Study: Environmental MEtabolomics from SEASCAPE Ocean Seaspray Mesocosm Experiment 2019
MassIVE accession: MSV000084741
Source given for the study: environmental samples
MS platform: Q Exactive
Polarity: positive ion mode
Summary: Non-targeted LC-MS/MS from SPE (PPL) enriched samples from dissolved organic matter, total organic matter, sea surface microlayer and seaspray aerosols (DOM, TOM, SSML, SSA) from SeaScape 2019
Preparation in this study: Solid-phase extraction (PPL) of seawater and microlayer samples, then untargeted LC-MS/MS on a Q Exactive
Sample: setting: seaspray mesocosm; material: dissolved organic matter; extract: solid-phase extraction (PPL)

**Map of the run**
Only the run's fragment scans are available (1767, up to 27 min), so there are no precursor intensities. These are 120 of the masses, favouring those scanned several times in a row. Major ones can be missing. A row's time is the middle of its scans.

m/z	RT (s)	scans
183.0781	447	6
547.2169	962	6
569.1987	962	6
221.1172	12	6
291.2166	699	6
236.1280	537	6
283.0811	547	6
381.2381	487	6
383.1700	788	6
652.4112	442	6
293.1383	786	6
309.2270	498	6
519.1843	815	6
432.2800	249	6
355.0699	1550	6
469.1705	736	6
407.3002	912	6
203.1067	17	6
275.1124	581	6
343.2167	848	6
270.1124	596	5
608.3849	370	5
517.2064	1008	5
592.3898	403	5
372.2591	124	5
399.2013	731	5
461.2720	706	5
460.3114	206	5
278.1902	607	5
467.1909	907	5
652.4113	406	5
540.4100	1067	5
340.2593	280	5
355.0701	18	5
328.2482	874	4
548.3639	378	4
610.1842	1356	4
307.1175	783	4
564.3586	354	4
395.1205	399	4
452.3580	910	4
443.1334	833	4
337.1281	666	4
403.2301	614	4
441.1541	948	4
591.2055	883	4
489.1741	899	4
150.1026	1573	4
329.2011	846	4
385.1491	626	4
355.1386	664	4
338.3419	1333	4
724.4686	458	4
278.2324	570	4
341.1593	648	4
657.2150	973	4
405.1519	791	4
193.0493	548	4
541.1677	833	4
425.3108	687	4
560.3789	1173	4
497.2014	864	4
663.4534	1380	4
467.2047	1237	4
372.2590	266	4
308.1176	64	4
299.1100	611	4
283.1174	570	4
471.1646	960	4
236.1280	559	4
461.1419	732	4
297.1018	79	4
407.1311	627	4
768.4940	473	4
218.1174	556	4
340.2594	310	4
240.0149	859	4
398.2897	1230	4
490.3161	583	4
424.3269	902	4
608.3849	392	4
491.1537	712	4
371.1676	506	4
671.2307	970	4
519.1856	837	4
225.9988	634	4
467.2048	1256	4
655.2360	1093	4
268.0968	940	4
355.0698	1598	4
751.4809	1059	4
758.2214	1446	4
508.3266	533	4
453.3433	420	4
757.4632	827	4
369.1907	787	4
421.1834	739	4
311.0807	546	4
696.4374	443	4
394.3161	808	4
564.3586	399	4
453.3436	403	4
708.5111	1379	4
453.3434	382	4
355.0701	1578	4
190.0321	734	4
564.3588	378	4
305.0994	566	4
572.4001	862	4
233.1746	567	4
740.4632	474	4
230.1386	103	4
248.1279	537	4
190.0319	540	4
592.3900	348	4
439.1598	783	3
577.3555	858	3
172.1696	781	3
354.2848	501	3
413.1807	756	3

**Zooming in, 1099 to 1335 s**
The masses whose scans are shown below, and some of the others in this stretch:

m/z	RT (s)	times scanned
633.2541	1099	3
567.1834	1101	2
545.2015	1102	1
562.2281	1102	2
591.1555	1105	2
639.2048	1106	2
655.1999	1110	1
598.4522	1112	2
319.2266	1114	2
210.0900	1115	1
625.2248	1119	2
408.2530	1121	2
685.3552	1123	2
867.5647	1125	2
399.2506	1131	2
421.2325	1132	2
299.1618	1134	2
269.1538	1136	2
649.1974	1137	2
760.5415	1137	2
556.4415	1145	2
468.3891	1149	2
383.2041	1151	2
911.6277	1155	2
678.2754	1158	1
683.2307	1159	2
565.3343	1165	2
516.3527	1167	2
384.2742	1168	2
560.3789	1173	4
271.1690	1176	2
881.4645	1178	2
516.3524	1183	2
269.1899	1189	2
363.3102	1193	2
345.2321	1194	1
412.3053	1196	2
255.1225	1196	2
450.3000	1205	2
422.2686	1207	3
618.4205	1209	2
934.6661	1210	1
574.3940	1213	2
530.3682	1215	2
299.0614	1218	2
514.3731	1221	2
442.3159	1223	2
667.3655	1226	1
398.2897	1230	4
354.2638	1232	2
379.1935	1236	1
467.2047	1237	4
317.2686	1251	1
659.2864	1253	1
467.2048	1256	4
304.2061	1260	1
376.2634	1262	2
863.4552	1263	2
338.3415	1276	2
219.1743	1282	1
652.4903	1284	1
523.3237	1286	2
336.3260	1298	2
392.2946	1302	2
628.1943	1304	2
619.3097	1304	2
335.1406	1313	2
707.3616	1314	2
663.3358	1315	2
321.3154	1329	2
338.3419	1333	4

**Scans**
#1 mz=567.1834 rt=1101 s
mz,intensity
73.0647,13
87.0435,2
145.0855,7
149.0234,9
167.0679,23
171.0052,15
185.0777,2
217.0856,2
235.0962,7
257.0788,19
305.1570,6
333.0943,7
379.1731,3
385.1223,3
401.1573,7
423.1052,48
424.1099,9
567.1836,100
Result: Ion C28H32NaO11+, likely [M+Na]+ of C28H32O11; structure open. Confidence 0.96.
Annotated peaks: 73.0647 = C4H9O+; 87.0435 = C4H7O2+; 145.0855 = C7H13O3+; 149.0234 = C8H5O3+; 167.0679 = C7H12NaO3+; 185.0777 = C7H14NaO4+; 217.0856 = C13H13O3+; 235.0962 = C13H15O4+; 257.0788 = C13H14NaO4+; 333.0943 = C15H18NaO7+; 401.1573 = C20H26NaO7+ (C8H6O4 lost); 423.1052 = C21H20NaO8+ (C7H12O3 lost); 567.1836 = C28H32NaO11+ precursor

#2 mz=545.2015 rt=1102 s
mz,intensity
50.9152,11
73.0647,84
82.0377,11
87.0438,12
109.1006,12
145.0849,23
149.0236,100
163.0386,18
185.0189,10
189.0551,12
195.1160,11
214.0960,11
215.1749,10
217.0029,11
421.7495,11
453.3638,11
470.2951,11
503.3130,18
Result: Comes out with scan 1, and together they fit one molecule, C28H32O11, as [M+Na]+ there and [M+H]+ here. That would make the ion C28H33O11+.
Annotated peaks: 73.0647 = C4H9O+; 87.0438 = C4H7O2+; 109.1006 = C8H13+; 145.0849 = C7H13O3+; 149.0236 = C8H5O3+; 163.0386 = C9H7O3+; 189.0551 = C11H9O3+; 195.1160 = C15H15+

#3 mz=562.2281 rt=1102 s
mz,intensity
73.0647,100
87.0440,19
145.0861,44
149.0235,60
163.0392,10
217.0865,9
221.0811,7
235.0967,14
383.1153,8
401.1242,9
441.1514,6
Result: Elutes with scan 1, and together they fit one molecule, C28H32O11, as [M+Na]+ there and [M+NH4]+ here. The ion is then C28H36NO11+.
Annotated peaks: 73.0647 = C4H9O+; 87.0440 = C4H7O2+; 145.0861 = C7H13O3+; 149.0235 = C8H5O3+; 163.0392 = C9H7O3+; 217.0865 = C13H13O3+; 221.0811 = C12H13O4+; 235.0967 = C13H15O4+

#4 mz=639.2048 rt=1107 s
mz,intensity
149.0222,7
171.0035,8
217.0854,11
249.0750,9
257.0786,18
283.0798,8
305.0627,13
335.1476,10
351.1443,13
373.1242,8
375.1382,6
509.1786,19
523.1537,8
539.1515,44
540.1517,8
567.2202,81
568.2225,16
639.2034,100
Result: Ion C31H36NaO13+, likely [M+Na]+ of C31H36O13; structure open. Confidence 0.93.
Annotated peaks: 149.0222 = C8H5O3+; 217.0854 = C13H13O3+; 249.0750 = C13H13O5+; 257.0786 = C13H14NaO4+; 283.0798 = C13H15O7+; 305.0627 = C13H14NaO7+; 335.1476 = C18H23O6+; 351.1443 = C18H23O7+; 373.1242 = C18H22NaO7+; 539.1515 = C26H28NaO11+ (C5H8O2 lost); 639.2034 = C31H36NaO13+ precursor

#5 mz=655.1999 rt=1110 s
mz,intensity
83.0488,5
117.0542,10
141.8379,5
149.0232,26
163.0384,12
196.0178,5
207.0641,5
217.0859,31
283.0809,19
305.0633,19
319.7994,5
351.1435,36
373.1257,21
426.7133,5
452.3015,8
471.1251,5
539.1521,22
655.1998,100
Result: Ion C31H36NaO14+, likely [M+Na]+ of C31H36O14; structure open. Confidence 0.93.
Annotated peaks: 83.0488 = C5H7O+; 117.0542 = C5H9O3+; 149.0232 = C8H5O3+; 163.0384 = C9H7O3+; 207.0641 = C11H11O4+; 217.0859 = C13H13O3+; 283.0809 = C13H15O7+; 305.0633 = C13H14NaO7+; 351.1435 = C18H23O7+; 373.1257 = C18H22NaO7+; 471.1251 = C22H24NaO10+ (C9H12O4 lost); 539.1521 = C26H28NaO11+ (C5H8O3 lost); 655.1998 = C31H36NaO14+ precursor

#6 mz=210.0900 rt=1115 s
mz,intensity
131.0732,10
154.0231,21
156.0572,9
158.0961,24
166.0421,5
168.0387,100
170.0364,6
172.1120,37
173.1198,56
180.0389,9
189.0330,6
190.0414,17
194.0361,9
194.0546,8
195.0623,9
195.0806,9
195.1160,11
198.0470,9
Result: By mass alone: 158.0961 C11H12N+. Formula: undetermined. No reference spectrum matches.

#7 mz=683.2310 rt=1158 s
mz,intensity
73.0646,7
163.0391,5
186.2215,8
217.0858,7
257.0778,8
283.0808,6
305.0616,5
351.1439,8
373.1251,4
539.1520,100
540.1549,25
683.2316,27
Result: Ion C33H40NaO14+, likely [M+Na]+ of C33H40O14; structure open. Confidence 0.95.
Annotated peaks: 73.0646 = C4H9O+; 163.0391 = C9H7O3+; 217.0858 = C13H13O3+; 257.0778 = C13H14NaO4+; 283.0808 = C13H15O7+; 351.1439 = C18H23O7+; 373.1251 = C18H22NaO7+; 539.1520 = C26H28NaO11+ (C7H12O3 lost); 683.2316 = C33H40NaO14+ precursor

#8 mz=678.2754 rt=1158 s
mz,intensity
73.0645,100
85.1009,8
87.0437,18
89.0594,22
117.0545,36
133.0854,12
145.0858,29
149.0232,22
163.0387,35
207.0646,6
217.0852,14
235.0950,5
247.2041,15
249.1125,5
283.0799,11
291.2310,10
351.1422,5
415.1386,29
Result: Appears at about the same time as scan 7, and together they fit one molecule, C33H40O14, as [M+Na]+ there and [M+NH4]+ here. The ion is then C33H44NO14+.
Annotated peaks: 73.0645 = C4H9O+; 85.1009 = C6H13+; 87.0437 = C4H7O2+; 89.0594 = C4H9O2+; 117.0545 = C5H9O3+; 133.0854 = C6H13O3+; 145.0858 = C7H13O3+; 149.0232 = C8H5O3+; 163.0387 = C9H7O3+; 207.0646 = C11H11O4+; 217.0852 = C13H13O3+; 249.1125 = C14H17O4+; 283.0799 = C13H15O7+; 291.2310 = C19H31O2+; 351.1422 = C18H23O7+; 415.1386 = C22H23O8+

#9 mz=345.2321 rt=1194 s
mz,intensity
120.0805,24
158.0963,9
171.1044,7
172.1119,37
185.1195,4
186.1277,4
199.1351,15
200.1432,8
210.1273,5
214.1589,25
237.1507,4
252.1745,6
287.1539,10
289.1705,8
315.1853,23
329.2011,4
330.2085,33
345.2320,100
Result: Ion formula C24H29N2+; adduct and structure open. Confidence 1.00.
Annotated peaks: 120.0805 = C8H10N+; 158.0963 = C11H12N+ (C13H17N lost); 171.1044 = C12H13N+•; 172.1119 = C12H14N+ (C12H15N lost); 185.1195 = C13H15N+•; 186.1277 = C13H16N+ (C11H13N lost); 199.1351 = C14H17N+•; 200.1432 = C14H18N+ (C10H11N lost); 210.1273 = C15H16N+ (C9H13N lost); 214.1589 = C15H20N+ (C9H9N lost); 237.1507 = C17H19N+•; 252.1745 = C18H22N+ (C6H7N lost); 287.1539 = C20H19N2+ (C4H10 lost); 289.1705 = C20H21N2+ (C4H8 lost); 315.1853 = C22H23N2+ (C2H6 lost); 329.2011 = C23H25N2+ (CH4 lost); 330.2085 = C23H26N2+•; 345.2320 = C24H29N2+ precursor

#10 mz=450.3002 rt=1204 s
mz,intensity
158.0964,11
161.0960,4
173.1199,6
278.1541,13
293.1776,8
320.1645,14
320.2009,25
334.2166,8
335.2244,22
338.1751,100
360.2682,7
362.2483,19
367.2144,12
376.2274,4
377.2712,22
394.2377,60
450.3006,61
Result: Ion C29H40NO3+, likely [M+H]+ of C29H39NO3; structure open. Confidence 0.73.
Annotated peaks: 158.0964 = C11H12N+; 161.0960 = C11H13O+; 278.1541 = C19H20NO+ (C10H20O2 lost); 320.1645 = C21H22NO2+ (C8H18O lost); 320.2009 = C22H26NO+ (C7H14O2 lost); 334.2166 = C23H28NO+ (C6H12O2 lost); 335.2244 = C23H29NO+•; 338.1751 = C21H24NO3+ (C8H16 lost); 360.2682 = C26H34N+ (C3H6O3 lost); 362.2483 = C25H32NO+ (C4H8O2 lost); 367.2144 = C23H29NO3+•; 376.2274 = C25H30NO2+ (C4H10O lost); 377.2712 = C26H35NO+•; 394.2377 = C25H32NO3+ (C4H8 lost); 450.3006 = C29H40NO3+ precursor

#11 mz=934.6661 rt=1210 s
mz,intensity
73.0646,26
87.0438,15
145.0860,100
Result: By mass alone: 145.0860 C7H13O3+, 87.0438 C4H7O2+, 73.0646 C4H9O+. Formula: undetermined. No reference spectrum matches.

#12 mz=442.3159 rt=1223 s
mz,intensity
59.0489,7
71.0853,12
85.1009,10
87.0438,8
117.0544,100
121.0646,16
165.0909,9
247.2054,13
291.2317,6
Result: Ion formula C24H44NO6+; adduct and structure open. Confidence 1.00.
Annotated peaks: 59.0489 = C3H7O+; 71.0853 = C5H11+; 85.1009 = C6H13+; 87.0438 = C4H7O2+; 117.0544 = C5H9O3+; 121.0646 = C8H9O+; 165.0909 = C10H13O2+; 247.2054 = C17H27O+ (C7H17NO5 lost); 291.2317 = C19H31O2+ (C5H13NO4 lost)

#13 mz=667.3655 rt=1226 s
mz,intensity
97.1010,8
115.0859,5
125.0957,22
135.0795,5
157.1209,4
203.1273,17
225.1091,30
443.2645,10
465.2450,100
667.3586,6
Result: Ion C33H56NaO12+, likely [M+Na]+ of C33H56O12; structure open. Confidence 0.98.
Annotated peaks: 97.1010 = C7H13+; 125.0957 = C8H13O+; 135.0795 = C9H11O+; 203.1273 = C10H19O4+; 225.1091 = C10H18NaO4+; 443.2645 = C23H39O8+; 465.2450 = C23H38NaO8+; 667.3586 = C33H56NaO12+ precursor
Possible structures for C33H56O12 [M+Na]+ (probability): COC(=O)CCCCCCCC(=O)OCC(COC(=O)CCCCCCCC(=O)OC)OC(=O)CCCCCCCC(=O)OC (in silico): 0.20; not listed: 0.80

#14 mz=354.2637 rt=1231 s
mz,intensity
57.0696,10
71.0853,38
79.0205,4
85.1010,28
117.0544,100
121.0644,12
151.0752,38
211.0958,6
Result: Ion formula C20H36NO4+; adduct and structure open. Confidence 1.00.
Annotated peaks: 57.0696 = C4H9+; 71.0853 = C5H11+; 85.1010 = C6H13+; 117.0544 = C5H9O3+; 121.0644 = C8H9O+; 151.0752 = C9H11O2+; 211.0958 = C11H15O4+ (C9H21N lost)

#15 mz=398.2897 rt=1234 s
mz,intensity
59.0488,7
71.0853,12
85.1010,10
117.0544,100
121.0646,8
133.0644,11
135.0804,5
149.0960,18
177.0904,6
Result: Ion formula C22H40NO5+; adduct and structure open. Confidence 1.00.
Annotated peaks: 59.0488 = C3H7O+; 71.0853 = C5H11+; 85.1010 = C6H13+; 117.0544 = C5H9O3+; 121.0646 = C8H9O+; 133.0644 = C9H9O+; 135.0804 = C9H11O+; 149.0960 = C10H13O+; 177.0904 = C11H13O2+

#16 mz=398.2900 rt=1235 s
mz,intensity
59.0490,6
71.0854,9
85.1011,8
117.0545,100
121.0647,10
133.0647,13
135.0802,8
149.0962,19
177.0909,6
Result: Ion C22H40NO5+, likely [M+NH4]+ of C22H36O5; structure open. Confidence 0.96.
Annotated peaks: 59.0490 = C3H7O+; 71.0854 = C5H11+; 85.1011 = C6H13+; 117.0545 = C5H9O3+; 121.0647 = C8H9O+; 133.0647 = C9H9O+; 135.0802 = C9H11O+; 149.0962 = C10H13O+; 177.0909 = C11H13O2+

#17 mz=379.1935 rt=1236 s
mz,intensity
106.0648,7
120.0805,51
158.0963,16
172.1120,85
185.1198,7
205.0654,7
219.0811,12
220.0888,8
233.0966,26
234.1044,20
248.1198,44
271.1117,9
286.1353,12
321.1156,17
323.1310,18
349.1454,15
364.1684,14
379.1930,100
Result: Ion C24H28ClN2+, likely [M+H]+ of C24H27ClN2; structure open. Confidence 0.80.
Annotated peaks: 106.0648 = C7H8N+; 120.0805 = C8H10N+; 158.0963 = C11H12N+; 172.1120 = C12H14N+; 219.0811 = C13H14ClN+•; 220.0888 = C13H15ClN+ (C11H13N lost); 233.0966 = C14H16ClN+•; 234.1044 = C14H17ClN+ (C10H11N lost); 248.1198 = C15H19ClN+ (C9H9N lost); 271.1117 = C17H18ClN+•; 286.1353 = C18H21ClN+ (C6H7N lost); 321.1156 = C20H18ClN2+ (C4H10 lost); 323.1310 = C20H20ClN2+ (C4H8 lost); 349.1454 = C22H22ClN2+ (C2H6 lost); 364.1684 = C23H25ClN2+•; 379.1930 = C24H28ClN2+ precursor

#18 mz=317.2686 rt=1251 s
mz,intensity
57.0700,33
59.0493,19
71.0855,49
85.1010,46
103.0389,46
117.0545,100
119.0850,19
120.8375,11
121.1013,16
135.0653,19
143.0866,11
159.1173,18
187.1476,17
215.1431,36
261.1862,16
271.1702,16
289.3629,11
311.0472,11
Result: Ion C18H37O4+, likely [M+H]+ of C18H36O4; structure open. Confidence 0.74.
Annotated peaks: 57.0700 = C4H9+; 59.0493 = C3H7O+; 71.0855 = C5H11+; 85.1010 = C6H13+; 103.0389 = C4H7O3+; 117.0545 = C5H9O3+; 119.0850 = C9H11+; 121.1013 = C9H13+; 135.0653 = C5H11O4+ (C13H26 lost); 159.1173 = C12H15+

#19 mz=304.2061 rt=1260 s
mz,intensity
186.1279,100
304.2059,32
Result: Ion formula C22H26N+; adduct and structure open. This scan alone may not settle the call. Confidence 0.97.
Annotated peaks: 186.1279 = C13H16N+ (C9H10 lost); 304.2059 = C22H26N+ precursor

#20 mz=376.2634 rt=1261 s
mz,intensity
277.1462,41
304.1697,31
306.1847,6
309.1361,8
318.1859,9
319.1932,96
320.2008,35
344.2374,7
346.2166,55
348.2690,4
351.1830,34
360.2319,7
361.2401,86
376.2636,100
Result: Ion formula C26H34NO+; adduct and structure open. Confidence 0.98.
Annotated peaks: 277.1462 = C19H19NO+•; 304.1697 = C21H22NO+ (C5H12 lost); 306.1847 = C21H24NO+ (C5H10 lost); 318.1859 = C22H24NO+ (C4H10 lost); 319.1932 = C22H25NO+•; 320.2008 = C22H26NO+ (C4H8 lost); 344.2374 = C25H30N+ (CH4O lost); 346.2166 = C24H28NO+ (C2H6 lost); 348.2690 = C25H34N+ (CO lost); 360.2319 = C25H30NO+ (CH4 lost); 361.2401 = C25H31NO+•; 376.2636 = C26H34NO+ precursor

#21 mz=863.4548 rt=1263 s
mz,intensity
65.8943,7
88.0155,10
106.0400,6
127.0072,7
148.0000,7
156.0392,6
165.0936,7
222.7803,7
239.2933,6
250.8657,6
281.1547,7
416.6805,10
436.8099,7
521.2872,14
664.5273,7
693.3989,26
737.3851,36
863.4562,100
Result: Ion C47H68NaO13+, likely [M+Na]+ of C47H68O13; structure open. Another ion of the same compound would help confirm this. Confidence 0.91.
Annotated peaks: 693.3989 = C41H57O9+ (C6H11NaO4 lost); 737.3851 = C40H58NaO11+ (C7H10O2 lost); 863.4562 = C47H68NaO13+ precursor

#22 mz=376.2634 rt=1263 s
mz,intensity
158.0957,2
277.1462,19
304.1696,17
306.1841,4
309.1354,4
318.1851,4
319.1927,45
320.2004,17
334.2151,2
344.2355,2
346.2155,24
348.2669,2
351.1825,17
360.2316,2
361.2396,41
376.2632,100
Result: Ion formula C26H34NO+; adduct and structure open. Confidence 0.98.
Annotated peaks: 158.0957 = C11H12N+; 277.1462 = C19H19NO+•; 304.1696 = C21H22NO+ (C5H12 lost); 306.1841 = C21H24NO+ (C5H10 lost); 318.1851 = C22H24NO+ (C4H10 lost); 319.1927 = C22H25NO+•; 320.2004 = C22H26NO+ (C4H8 lost); 334.2151 = C23H28NO+ (C3H6 lost); 346.2155 = C24H28NO+ (C2H6 lost); 348.2669 = C25H34N+ (CO lost); 360.2316 = C25H30NO+ (CH4 lost); 361.2396 = C25H31NO+•; 376.2632 = C26H34NO+ precursor

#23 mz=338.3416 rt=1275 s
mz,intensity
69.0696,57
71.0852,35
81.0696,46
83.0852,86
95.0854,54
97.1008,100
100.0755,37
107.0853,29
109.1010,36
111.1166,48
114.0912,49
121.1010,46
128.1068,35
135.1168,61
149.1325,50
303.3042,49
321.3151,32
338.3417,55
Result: C22H43NO, seen as [M+H]+: FA 22:1 amide. Double-bond position and branching are not determined.
Annotated peaks: 69.0696 = C5H9+; 71.0852 = C5H11+; 81.0696 = C6H9+; 83.0852 = C6H11+; 95.0854 = C7H11+; 97.1008 = C7H13+; 100.0755 = C5H10NO+; 107.0853 = C8H11+; 109.1010 = C8H13+; 111.1166 = C8H15+; 114.0912 = C6H12NO+; 121.1010 = C9H13+; 128.1068 = C7H14NO+; 135.1168 = C10H15+; 149.1325 = C11H17+; 303.3042 = C22H39+ (H2O + NH3 lost); 321.3151 = C22H41O+ (NH3 lost); 338.3417 = C22H44NO+ precursor

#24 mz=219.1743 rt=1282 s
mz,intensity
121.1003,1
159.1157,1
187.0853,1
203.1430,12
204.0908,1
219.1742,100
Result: Ion C15H23O+, likely [M+H]+ of C15H22O; structure open. Confidence 0.72.
Annotated peaks: 121.1003 = C9H13+ (C6H10O lost); 159.1157 = C12H15+ (C3H8O lost); 203.1430 = C14H19O+ (CH4 lost); 219.1742 = C15H23O+ precursor
Possible structures for C15H22O [M+H]+ (probability): 2,2,3,4,5,6,7-heptamethyl-4H-1-benzofuran, CC1=C2OC(C)(C)C(C)=C2C(C)C(C)=C1C: 0.15; CC=CC1CC=C2C(CCC(C)C2C=O)C1: 0.09; 2-[1-methyl-2,4-bis(prop-1-en-2-yl)cyclohexyl]ethenone, C=C(C)C1CCC(C)(C=C=O)C(C(=C)C)C1: 0.08; not listed: 0.68

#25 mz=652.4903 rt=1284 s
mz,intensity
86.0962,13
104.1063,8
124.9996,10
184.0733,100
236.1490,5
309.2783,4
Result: Ion formula probably C34H71NO8P+. Confidence 0.87.
Annotated peaks: 86.0962 = C5H12N+; 104.1063 = C5H14NO+; 124.9996 = C2H6O4P+; 184.0733 = C5H15NO4P+; 236.1490 = C10H22NO5+; 309.2783 = C20H37O2+

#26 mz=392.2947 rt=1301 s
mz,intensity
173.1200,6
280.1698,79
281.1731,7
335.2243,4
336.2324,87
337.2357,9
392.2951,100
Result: Ion C27H38NO+, likely [M+H]+ of C27H37NO; structure open. Confidence 0.81.
Annotated peaks: 280.1698 = C19H22NO+ (C8H16 lost); 336.2324 = C23H30NO+ (C4H8 lost); 392.2951 = C27H38NO+ precursor

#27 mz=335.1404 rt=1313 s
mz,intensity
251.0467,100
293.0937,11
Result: Ion C18H24O4P+, likely [M+H]+ of C18H23O4P; structure open. Confidence 0.98.
Annotated peaks: 251.0467 = C12H12O4P+ (C6H12 lost); 293.0937 = C15H18O4P+ (C3H6 lost)
Possible structures for C18H23O4P [M+H]+ (probability): bis(2-propan-2-ylphenyl) hydrogen phosphate, CC(C)c1ccccc1OP(=O)(O)Oc1ccccc1C(C)C: 0.06; bis(4-propan-2-ylphenyl) hydrogen phosphate, CC(C)c1ccc(OP(=O)(O)Oc2ccc(C(C)C)cc2)cc1: 0.06; bis(3-propan-2-ylphenyl) hydrogen phosphate, CC(C)c1cccc(OP(=O)(O)Oc2cccc(C(C)C)c2)c1: 0.06; not listed: 0.82

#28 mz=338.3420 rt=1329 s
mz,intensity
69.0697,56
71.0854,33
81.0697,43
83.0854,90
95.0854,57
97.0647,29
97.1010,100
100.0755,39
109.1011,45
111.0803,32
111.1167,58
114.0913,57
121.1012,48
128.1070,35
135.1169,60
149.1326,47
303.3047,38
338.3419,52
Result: FA 22:1 amide, C22H43NO, [M+H]+ (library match).
Annotated peaks: 69.0697 = C5H9+; 71.0854 = C5H11+; 81.0697 = C6H9+; 83.0854 = C6H11+; 95.0854 = C7H11+; 97.0647 = C6H9O+; 97.1010 = C7H13+; 100.0755 = C5H10NO+; 109.1011 = C8H13+; 111.0803 = C7H11O+; 111.1167 = C8H15+; 114.0913 = C6H12NO+; 121.1012 = C9H13+; 128.1070 = C7H14NO+; 135.1169 = C10H15+; 149.1326 = C11H17+; 303.3047 = C22H39+ (H2O + NH3 lost); 338.3419 = C22H44NO+ precursor

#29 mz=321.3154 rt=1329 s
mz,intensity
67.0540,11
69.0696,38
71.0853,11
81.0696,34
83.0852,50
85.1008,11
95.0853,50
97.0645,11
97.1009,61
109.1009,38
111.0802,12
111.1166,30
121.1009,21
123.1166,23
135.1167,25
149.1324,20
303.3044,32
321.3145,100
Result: Elutes with scan 28, and the two masses fit one molecule, C22H43NO, as [M+H]+ there and [M+H-NH3]+ here. The ion is then C22H41O+.
Annotated peaks: 67.0540 = C5H7+; 69.0696 = C5H9+; 71.0853 = C5H11+; 81.0696 = C6H9+; 83.0852 = C6H11+; 85.1008 = C6H13+; 95.0853 = C7H11+; 97.0645 = C6H9O+; 97.1009 = C7H13+; 109.1009 = C8H13+; 111.0802 = C7H11O+; 111.1166 = C8H15+; 121.1009 = C9H13+; 123.1166 = C9H15+ (C13H26O lost); 135.1167 = C10H15+ (C12H26O lost); 149.1324 = C11H17+ (C11H24O lost); 303.3044 = C22H39+ (H2O lost); 321.3145 = C22H41O+ precursor

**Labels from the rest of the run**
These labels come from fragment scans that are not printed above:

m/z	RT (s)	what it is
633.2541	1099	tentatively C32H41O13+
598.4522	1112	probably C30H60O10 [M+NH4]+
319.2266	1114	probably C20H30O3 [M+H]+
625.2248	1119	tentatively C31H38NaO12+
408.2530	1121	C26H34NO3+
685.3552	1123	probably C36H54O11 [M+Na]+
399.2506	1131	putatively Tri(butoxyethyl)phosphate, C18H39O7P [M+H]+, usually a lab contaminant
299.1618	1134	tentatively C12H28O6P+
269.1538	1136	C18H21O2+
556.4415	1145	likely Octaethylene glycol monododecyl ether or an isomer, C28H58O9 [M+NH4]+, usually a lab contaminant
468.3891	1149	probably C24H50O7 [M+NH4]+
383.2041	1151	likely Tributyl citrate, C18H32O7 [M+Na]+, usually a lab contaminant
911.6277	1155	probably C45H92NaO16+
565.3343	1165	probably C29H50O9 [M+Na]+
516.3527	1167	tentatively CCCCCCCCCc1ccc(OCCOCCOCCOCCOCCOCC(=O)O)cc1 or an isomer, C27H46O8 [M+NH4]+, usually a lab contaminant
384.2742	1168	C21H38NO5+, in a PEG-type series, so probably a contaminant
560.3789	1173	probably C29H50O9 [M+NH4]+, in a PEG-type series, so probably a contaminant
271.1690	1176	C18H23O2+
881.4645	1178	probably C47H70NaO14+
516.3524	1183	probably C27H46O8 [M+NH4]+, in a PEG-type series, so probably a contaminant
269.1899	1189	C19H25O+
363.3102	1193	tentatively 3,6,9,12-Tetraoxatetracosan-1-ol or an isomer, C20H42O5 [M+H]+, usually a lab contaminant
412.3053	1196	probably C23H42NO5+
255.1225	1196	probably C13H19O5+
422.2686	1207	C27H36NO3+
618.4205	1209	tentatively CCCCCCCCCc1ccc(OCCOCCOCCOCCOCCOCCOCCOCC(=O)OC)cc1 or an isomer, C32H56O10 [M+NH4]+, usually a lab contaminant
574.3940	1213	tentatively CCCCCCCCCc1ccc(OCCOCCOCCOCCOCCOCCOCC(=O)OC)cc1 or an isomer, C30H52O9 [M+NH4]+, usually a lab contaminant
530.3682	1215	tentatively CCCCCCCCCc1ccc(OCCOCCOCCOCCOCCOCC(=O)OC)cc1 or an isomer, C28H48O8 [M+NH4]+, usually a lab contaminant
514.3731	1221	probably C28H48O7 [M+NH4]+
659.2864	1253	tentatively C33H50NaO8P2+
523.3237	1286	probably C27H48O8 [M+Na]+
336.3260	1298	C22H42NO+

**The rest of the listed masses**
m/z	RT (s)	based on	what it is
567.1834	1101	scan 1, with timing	probably [M+Na]+ of the molecule that gives 545.2015 (C28H32O11)
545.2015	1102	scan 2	probably C28H32O11 [M+H]+
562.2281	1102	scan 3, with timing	probably [M+NH4]+ of the molecule that gives 545.2015 (C28H32O11)
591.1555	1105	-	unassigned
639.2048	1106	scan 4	probably C31H36O13 [M+Na]+
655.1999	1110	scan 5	probably C31H36O14 [M+Na]+
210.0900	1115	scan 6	unassigned
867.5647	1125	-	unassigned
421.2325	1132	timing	probably [M+Na]+ of the molecule that gives 399.2506 (putatively Tri(butoxyethyl)phosphate), usually a lab contaminant
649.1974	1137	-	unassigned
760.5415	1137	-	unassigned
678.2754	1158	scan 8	probably C33H40O14 [M+NH4]+
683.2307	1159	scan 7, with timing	probably [M+Na]+ of the molecule that gives 678.2754 (C33H40O14)
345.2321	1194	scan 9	C24H29N2+
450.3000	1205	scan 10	probably C29H39NO3 [M+H]+
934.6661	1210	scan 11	unassigned
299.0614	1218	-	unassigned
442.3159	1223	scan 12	C24H44NO6+, in a PEG-type series, so probably a contaminant
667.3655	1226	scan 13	probably C33H56O12 [M+Na]+
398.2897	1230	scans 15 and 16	probably C22H36O5 [M+NH4]+, in a PEG-type series, so probably a contaminant
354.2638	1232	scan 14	C20H36NO4+, in a PEG-type series, so probably a contaminant
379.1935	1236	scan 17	probably C24H27ClN2 [M+H]+
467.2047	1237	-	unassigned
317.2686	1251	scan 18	probably C18H36O4 [M+H]+
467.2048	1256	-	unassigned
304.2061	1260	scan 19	probably C22H26N+
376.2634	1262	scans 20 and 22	C26H34NO+
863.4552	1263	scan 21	probably C47H68O13 [M+Na]+
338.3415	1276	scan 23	putatively FA 22:1 amide, C22H43NO [M+H]+, usually a lab contaminant
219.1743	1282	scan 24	probably C15H22O [M+H]+
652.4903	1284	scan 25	tentatively C34H71NO8P+
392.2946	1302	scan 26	probably C27H37NO [M+H]+
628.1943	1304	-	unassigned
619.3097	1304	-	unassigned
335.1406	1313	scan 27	probably C18H23O4P [M+H]+
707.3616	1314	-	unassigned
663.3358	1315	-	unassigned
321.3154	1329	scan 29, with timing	probably [M+H-NH3]+ of the molecule that gives 338.3419 (putatively FA 22:1 amide), usually a lab contaminant
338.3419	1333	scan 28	putatively FA 22:1 amide, C22H43NO [M+H]+, usually a lab contaminant

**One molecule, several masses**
- At 1102 s, 3 masses probably come from one molecule, C28H32O11: 545.2015 [M+H]+, 567.1834 [M+Na]+ and 562.2281 [M+NH4]+.
- At 1131 s, 2 masses probably come from one molecule, putatively Tri(butoxyethyl)phosphate (C18H39O7P), usually a lab contaminant: 399.2506 [M+H]+ and 421.2325 [M+Na]+.
- At 1158 s, 2 masses probably come from one molecule, C33H40O14: 678.2754 [M+NH4]+ and 683.2307 [M+Na]+.
- At 1333 s, 2 masses probably come from one molecule, putatively FA 22:1 amide (C22H43NO), usually a lab contaminant: 338.3419 [M+H]+ and 321.3154 [M+H-NH3]+.